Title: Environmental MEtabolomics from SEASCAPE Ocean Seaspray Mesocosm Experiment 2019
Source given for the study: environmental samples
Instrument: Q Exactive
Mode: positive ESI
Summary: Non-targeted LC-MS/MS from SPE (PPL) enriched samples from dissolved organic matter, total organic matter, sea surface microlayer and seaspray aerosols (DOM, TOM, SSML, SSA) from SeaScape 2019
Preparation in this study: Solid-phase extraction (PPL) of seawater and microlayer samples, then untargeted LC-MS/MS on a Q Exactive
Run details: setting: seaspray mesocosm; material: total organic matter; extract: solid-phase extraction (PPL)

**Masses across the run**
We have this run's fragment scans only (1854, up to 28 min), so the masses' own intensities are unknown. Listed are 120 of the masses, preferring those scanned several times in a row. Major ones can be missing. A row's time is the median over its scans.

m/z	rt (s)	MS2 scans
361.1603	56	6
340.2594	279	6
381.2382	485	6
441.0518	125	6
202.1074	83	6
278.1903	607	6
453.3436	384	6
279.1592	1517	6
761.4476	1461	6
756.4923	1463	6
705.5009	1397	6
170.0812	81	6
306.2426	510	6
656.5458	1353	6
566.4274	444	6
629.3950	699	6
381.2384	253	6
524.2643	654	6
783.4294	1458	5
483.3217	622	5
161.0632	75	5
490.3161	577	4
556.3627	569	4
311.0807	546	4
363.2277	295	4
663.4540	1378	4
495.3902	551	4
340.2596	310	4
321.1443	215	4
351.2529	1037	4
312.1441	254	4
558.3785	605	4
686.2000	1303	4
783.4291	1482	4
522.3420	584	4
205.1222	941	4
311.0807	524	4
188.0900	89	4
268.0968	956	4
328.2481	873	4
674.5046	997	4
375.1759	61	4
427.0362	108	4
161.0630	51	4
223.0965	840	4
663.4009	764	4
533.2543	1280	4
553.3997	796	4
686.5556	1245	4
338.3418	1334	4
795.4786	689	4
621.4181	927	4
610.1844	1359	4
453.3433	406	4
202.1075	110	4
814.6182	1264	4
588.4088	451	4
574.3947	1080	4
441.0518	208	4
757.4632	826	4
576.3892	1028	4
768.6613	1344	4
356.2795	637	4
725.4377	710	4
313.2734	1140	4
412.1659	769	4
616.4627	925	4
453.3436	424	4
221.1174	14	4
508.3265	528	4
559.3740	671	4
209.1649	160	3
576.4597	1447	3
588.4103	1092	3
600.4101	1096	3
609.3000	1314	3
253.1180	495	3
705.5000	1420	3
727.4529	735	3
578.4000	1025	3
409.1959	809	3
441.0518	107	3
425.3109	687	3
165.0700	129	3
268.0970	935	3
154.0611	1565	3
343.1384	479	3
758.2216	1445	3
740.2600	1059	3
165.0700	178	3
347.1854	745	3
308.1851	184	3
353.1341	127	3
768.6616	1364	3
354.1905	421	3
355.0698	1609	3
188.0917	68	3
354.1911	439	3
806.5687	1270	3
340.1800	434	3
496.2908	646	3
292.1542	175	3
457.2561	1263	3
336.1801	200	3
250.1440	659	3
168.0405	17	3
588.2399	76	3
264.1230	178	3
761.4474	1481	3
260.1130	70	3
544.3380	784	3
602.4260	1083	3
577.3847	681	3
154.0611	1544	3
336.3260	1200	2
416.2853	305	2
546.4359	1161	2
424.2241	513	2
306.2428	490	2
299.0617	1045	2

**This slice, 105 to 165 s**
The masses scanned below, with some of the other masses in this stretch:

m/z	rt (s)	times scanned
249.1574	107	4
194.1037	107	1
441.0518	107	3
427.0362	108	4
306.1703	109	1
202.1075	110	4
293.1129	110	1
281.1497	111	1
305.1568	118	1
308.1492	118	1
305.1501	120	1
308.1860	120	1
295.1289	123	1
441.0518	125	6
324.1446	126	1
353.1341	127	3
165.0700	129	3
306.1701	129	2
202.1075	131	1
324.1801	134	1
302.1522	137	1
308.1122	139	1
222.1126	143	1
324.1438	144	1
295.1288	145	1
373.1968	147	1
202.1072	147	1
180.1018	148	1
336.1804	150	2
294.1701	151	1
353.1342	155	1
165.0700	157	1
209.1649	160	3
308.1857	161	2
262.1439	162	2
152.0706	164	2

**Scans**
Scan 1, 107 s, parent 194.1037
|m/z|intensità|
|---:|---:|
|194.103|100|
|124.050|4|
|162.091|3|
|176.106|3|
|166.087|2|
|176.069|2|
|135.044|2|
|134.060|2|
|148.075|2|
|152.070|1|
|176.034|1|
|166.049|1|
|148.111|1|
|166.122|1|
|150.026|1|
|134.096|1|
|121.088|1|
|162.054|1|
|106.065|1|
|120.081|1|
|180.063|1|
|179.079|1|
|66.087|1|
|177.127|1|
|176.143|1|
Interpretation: Best ion formula, uncertain: C8H12N5O+.

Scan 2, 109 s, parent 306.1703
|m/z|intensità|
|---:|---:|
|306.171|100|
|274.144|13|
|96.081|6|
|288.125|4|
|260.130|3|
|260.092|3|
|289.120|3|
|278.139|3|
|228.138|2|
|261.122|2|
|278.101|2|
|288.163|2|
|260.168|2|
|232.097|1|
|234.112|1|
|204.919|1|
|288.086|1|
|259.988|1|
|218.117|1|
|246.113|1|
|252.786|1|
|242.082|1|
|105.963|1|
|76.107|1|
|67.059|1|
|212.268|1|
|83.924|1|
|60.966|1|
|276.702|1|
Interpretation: Best ion formula, uncertain: C17H24NO4+. Estimated probability 0.70.
Fragment ions: 96.081 = C6H10N+; 218.117 = C13H16NO2+ (loss of C4H8O2); 228.138 = C15H18NO+ (loss of C2H6O3); 232.097 = C13H14NO3+ (loss of C4H10O); 234.112 = C13H16NO3+ (loss of C4H8O); 246.113 = C14H16NO3+ (loss of C3H8O); 274.144 = C16H20NO3+ (loss of CH4O); 278.139 = C15H20NO4+ (loss of C2H4); 306.171 = C17H24NO4+ (precursor)

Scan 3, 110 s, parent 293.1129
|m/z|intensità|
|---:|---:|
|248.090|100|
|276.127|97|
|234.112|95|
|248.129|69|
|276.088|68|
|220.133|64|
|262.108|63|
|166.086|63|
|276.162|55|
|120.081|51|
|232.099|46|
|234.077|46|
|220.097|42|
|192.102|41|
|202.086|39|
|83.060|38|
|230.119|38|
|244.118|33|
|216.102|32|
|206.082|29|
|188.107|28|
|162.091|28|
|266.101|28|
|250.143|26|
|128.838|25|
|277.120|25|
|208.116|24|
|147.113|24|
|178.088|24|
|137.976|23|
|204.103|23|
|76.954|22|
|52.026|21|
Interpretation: Best ion formula, uncertain: C14H17N2O5+.

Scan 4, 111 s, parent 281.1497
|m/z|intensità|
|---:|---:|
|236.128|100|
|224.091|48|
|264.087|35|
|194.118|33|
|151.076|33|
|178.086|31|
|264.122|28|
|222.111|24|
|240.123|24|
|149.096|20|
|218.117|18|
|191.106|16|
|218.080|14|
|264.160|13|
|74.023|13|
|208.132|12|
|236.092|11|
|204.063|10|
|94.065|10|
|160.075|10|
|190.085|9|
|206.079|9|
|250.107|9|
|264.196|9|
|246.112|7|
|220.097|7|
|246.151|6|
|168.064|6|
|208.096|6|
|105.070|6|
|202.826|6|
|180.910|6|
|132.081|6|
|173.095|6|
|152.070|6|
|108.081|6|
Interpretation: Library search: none. No formula scored well. Neutral losses: NH3 to 264.122, CH3NO to 236.128, C2H7N to 236.092. Fragments with one fitting formula: 152.070 C8H10NO2+, 151.076 C9H11O2+, 149.096 C10H13O+, 132.081 C9H10N+, 108.081 C7H10N+, 105.070 C8H9+, 94.065 C6H8N+, 74.023 C2H4NO2+.

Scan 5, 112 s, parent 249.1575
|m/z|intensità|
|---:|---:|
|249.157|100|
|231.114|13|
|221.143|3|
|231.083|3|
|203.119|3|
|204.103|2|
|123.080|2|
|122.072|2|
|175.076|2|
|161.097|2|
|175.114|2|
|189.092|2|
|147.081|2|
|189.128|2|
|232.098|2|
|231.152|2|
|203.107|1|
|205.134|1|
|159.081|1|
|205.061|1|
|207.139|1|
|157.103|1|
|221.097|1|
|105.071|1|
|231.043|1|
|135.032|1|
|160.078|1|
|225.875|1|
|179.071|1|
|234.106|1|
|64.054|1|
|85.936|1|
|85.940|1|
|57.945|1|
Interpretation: The ion is C12H22N2NaO2+. This ion alone may not settle the call.

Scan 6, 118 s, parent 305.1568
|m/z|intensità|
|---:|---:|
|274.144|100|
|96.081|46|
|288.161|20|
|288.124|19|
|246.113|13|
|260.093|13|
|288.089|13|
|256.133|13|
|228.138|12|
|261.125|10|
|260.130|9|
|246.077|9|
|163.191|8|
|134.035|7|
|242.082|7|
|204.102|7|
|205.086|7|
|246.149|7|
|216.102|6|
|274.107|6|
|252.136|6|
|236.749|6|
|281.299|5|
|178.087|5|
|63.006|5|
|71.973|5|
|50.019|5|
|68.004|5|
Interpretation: The ion is C12H26NaO7+. This ion alone may not settle the call. Some main peaks are unassigned, so the spectrum may be mixed.

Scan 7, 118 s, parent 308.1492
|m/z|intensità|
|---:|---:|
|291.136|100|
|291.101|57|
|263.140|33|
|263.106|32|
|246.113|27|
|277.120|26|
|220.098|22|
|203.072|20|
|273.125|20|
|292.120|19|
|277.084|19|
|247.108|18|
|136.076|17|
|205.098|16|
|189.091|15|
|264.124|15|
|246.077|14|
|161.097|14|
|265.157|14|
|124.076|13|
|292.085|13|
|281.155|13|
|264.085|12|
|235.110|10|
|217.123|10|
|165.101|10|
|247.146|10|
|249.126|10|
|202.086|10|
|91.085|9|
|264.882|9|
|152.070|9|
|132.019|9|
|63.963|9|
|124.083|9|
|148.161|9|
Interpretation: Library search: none. No formula scored well. Fragments with one fitting formula: 152.070 C8H10NO2+, 124.076 C7H10NO+.

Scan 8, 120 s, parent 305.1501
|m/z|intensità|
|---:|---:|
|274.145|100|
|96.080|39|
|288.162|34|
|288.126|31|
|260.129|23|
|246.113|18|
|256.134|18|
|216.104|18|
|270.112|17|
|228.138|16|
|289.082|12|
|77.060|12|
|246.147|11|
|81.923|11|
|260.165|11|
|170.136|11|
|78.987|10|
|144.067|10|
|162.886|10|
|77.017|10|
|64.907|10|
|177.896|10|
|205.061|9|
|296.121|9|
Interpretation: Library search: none. No formula scored well. Neutral losses: H2O + NH3 to 270.112, CH3NO to 260.129. Fragments with one fitting formula: 96.080 C6H10N+, 77.060 C3H9O2+.

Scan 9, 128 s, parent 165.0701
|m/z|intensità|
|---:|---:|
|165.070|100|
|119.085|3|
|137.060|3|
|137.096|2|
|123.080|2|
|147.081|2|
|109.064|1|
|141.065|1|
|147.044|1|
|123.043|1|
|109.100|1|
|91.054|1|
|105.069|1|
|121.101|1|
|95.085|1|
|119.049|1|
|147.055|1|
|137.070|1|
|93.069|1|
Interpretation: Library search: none. No formula scored well.

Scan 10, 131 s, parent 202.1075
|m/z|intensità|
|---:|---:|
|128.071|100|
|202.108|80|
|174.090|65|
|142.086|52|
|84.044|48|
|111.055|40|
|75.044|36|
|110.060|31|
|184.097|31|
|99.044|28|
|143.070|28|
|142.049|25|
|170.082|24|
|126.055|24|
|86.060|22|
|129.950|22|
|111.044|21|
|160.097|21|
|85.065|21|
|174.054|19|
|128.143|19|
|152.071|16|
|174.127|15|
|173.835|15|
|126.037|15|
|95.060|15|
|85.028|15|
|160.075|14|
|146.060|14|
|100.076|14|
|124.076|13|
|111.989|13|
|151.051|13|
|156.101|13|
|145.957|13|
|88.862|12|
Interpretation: The ion is C9H16NO4+. Estimated probability 1.00.
Fragment ions: 75.044 = C3H7O2+ (loss of C6H9NO2); 84.044 = C4H6NO+ (loss of C5H10O3); 85.028 = C4H5O2+ (loss of C5H11NO2); 85.065 = C5H9O+ (loss of C4H7NO3); 86.060 = C4H8NO+ (loss of C5H8O3); 99.044 = C5H7O2+ (loss of C4H9NO2); 100.076 = C5H10NO+ (loss of C4H6O3); 110.060 = C6H8NO+ (loss of C3H8O3); 111.044 = C6H7O2+ (loss of C3H9NO2); 124.076 = C7H10NO+ (loss of C2H6O3); 126.055 = C6H8NO2+ (loss of C3H8O2); 128.071 = C6H10NO2+ (loss of C3H6O2); 142.049 = C6H8NO3+ (loss of C3H8O); 142.086 = C7H12NO2+ (loss of C2H4O2); 143.070 = C7H11O3+ (loss of C2H5NO); 152.071 = C8H10NO2+; 160.097 = C7H14NO3+ (loss of C2H2O); 184.097 = C9H14NO3+ (loss of H2O); 202.108 = C9H16NO4+ (precursor)

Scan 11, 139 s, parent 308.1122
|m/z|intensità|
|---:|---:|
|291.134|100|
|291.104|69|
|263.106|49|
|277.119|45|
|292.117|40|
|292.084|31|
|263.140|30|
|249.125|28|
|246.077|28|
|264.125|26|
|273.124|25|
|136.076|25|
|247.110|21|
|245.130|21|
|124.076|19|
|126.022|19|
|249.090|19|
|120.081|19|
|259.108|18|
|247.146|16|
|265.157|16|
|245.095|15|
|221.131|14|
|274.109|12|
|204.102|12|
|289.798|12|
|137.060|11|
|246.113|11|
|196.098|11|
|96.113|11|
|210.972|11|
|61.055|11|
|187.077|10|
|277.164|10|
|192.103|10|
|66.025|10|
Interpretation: Reads as metal adduct ion. Estimated probability 0.61.

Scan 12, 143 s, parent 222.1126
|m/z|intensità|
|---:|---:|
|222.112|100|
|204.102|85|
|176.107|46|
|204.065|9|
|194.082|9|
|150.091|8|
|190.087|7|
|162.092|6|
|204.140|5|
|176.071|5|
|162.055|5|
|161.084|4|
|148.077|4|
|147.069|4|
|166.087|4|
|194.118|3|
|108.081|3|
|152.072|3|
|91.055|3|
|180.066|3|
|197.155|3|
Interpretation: Likely formula C12H15NO3 ([M+H]+, ion C12H16NO3+). Estimated probability 0.90.
Fragment ions: 148.077 = C9H10NO+ (loss of C3H6O2); 150.091 = C9H12NO+ (loss of C3H4O2); 162.055 = C9H8NO2+ (loss of C3H8O); 162.092 = C10H12NO+ (loss of C2H4O2); 176.071 = C10H10NO2+ (loss of C2H6O); 176.107 = C11H14NO+ (loss of CH2O2); 190.087 = C11H12NO2+ (loss of CH4O); 194.082 = C10H12NO3+ (loss of C2H4); 204.102 = C12H14NO2+ (loss of H2O); 222.112 = C12H16NO3+ (precursor)

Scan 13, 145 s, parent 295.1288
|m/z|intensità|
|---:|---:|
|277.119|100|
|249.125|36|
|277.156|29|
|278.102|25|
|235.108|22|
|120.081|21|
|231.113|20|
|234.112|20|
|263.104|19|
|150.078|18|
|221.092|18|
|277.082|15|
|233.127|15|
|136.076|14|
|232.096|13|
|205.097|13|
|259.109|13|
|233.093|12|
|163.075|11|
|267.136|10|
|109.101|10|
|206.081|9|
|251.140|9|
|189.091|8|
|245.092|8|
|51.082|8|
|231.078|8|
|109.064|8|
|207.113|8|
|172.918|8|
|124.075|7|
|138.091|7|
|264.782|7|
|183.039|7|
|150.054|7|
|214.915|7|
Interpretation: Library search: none. No formula scored well. Neutral losses: NH3 to 278.102, H2O to 277.119, C2H4O2 to 235.108, CH2O2 + H2O to 231.113. Fragments with one fitting formula: 150.078 C6H8N5+, 138.091 C8H12NO+, 136.076 C8H10NO+, 120.081 C8H10N+, 109.101 C8H13+. Often a marker: 120.081 (phenylalanine immonium); isomers are possible.

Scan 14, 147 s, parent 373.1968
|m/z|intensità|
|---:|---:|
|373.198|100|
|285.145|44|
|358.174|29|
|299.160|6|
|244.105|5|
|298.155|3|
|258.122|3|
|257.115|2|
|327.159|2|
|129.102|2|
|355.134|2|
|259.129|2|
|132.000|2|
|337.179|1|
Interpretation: Likely formula C17H28N2O7 ([M+H]+, ion C17H29N2O7+). Estimated probability 0.93. Class: Carboxylic acids and derivatives.
Fragment ions: 129.102 = C6H13N2O+; 244.105 = C10H16N2O5+•; 285.145 = C13H21N2O5+ (loss of C4H8O2); 299.160 = C14H23N2O5+ (loss of C3H6O2); 358.174 = C16H26N2O7+•; 373.198 = C17H29N2O7+ (precursor)

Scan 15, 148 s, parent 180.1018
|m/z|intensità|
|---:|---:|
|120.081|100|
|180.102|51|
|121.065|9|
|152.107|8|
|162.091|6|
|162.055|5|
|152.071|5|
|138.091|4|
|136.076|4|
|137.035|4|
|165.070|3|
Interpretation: Likely formula C10H13NO2 ([M+H]+, ion C10H14NO2+). Estimated probability 0.93.
Fragment ions: 120.081 = C8H10N+ (loss of C2H4O2); 121.065 = C8H9O+ (loss of C2H5NO); 152.071 = C8H10NO2+ (loss of C2H4); 152.107 = C9H14NO+ (loss of CO); 162.091 = C10H12NO+ (loss of H2O); 180.102 = C10H14NO2+ (precursor)
Candidates for C10H13NO2 [M+H]+, with the chance of each: Methyl l-phenylalaninate, COC(=O)C(N)Cc1ccccc1: 0.15; other: 0.85

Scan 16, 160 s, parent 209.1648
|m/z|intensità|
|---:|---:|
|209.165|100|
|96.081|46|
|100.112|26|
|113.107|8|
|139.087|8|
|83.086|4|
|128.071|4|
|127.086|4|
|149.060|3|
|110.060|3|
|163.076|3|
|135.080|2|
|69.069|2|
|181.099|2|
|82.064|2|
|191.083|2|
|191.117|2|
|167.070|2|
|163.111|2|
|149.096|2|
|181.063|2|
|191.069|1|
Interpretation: The ion is C12H21N2O+. Estimated probability 0.99.
Fragment ions: 69.069 = C5H9+ (loss of C7H12N2O); 82.064 = C5H8N+ (loss of C7H13NO); 83.086 = C6H11+ (loss of C6H10N2O); 96.081 = C6H10N+ (loss of C6H11NO); 100.112 = C6H14N+ (loss of C6H7NO); 110.060 = C6H8NO+ (loss of C6H13N); 113.107 = C6H13N2+ (loss of C6H8O); 127.086 = C6H11N2O+ (loss of C6H10); 135.080 = C9H11O+ (loss of C3H10N2); 139.087 = C7H11N2O+ (loss of C5H10); 209.165 = C12H21N2O+ (precursor)

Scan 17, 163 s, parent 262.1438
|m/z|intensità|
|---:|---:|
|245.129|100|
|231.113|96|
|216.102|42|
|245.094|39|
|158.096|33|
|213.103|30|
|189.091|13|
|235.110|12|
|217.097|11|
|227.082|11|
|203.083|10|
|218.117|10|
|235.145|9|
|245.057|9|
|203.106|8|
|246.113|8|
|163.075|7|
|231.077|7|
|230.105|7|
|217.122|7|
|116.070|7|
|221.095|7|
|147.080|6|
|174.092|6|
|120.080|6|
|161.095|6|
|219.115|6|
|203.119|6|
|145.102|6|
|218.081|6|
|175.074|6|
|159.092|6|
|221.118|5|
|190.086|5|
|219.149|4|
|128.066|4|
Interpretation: Probably not a sample metabolite as such: calcium adduct ion, CaC9H24N3O3+. Estimated probability 0.62.

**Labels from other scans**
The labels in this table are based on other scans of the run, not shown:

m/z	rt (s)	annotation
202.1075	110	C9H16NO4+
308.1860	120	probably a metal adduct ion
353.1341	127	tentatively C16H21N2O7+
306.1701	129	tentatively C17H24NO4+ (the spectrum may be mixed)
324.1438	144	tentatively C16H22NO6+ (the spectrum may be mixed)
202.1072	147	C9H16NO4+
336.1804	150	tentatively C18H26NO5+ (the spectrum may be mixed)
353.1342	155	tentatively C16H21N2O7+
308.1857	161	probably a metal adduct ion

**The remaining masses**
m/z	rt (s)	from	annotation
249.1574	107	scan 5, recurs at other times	probably C12H22N2NaO2+ (perhaps background, or a peak's tail)
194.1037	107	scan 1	tentatively C8H12N5O+
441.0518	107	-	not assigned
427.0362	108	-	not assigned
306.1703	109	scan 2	tentatively C17H24NO4+
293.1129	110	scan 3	tentatively C14H17N2O5+
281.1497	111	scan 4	not assigned
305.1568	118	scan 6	probably C12H26NaO7+ (the spectrum may be mixed)
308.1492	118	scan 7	not assigned
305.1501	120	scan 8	not assigned
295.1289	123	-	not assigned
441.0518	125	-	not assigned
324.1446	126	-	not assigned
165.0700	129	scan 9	not assigned
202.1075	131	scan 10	C9H16NO4+
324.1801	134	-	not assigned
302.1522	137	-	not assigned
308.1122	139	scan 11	probably a metal adduct ion
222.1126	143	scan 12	probably C12H15NO3 [M+H]+
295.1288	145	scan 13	not assigned
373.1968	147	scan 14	probably C17H28N2O7 [M+H]+
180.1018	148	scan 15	probably C10H13NO2 [M+H]+
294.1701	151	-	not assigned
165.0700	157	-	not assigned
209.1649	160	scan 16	C12H21N2O+
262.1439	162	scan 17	probably a calcium adduct ion
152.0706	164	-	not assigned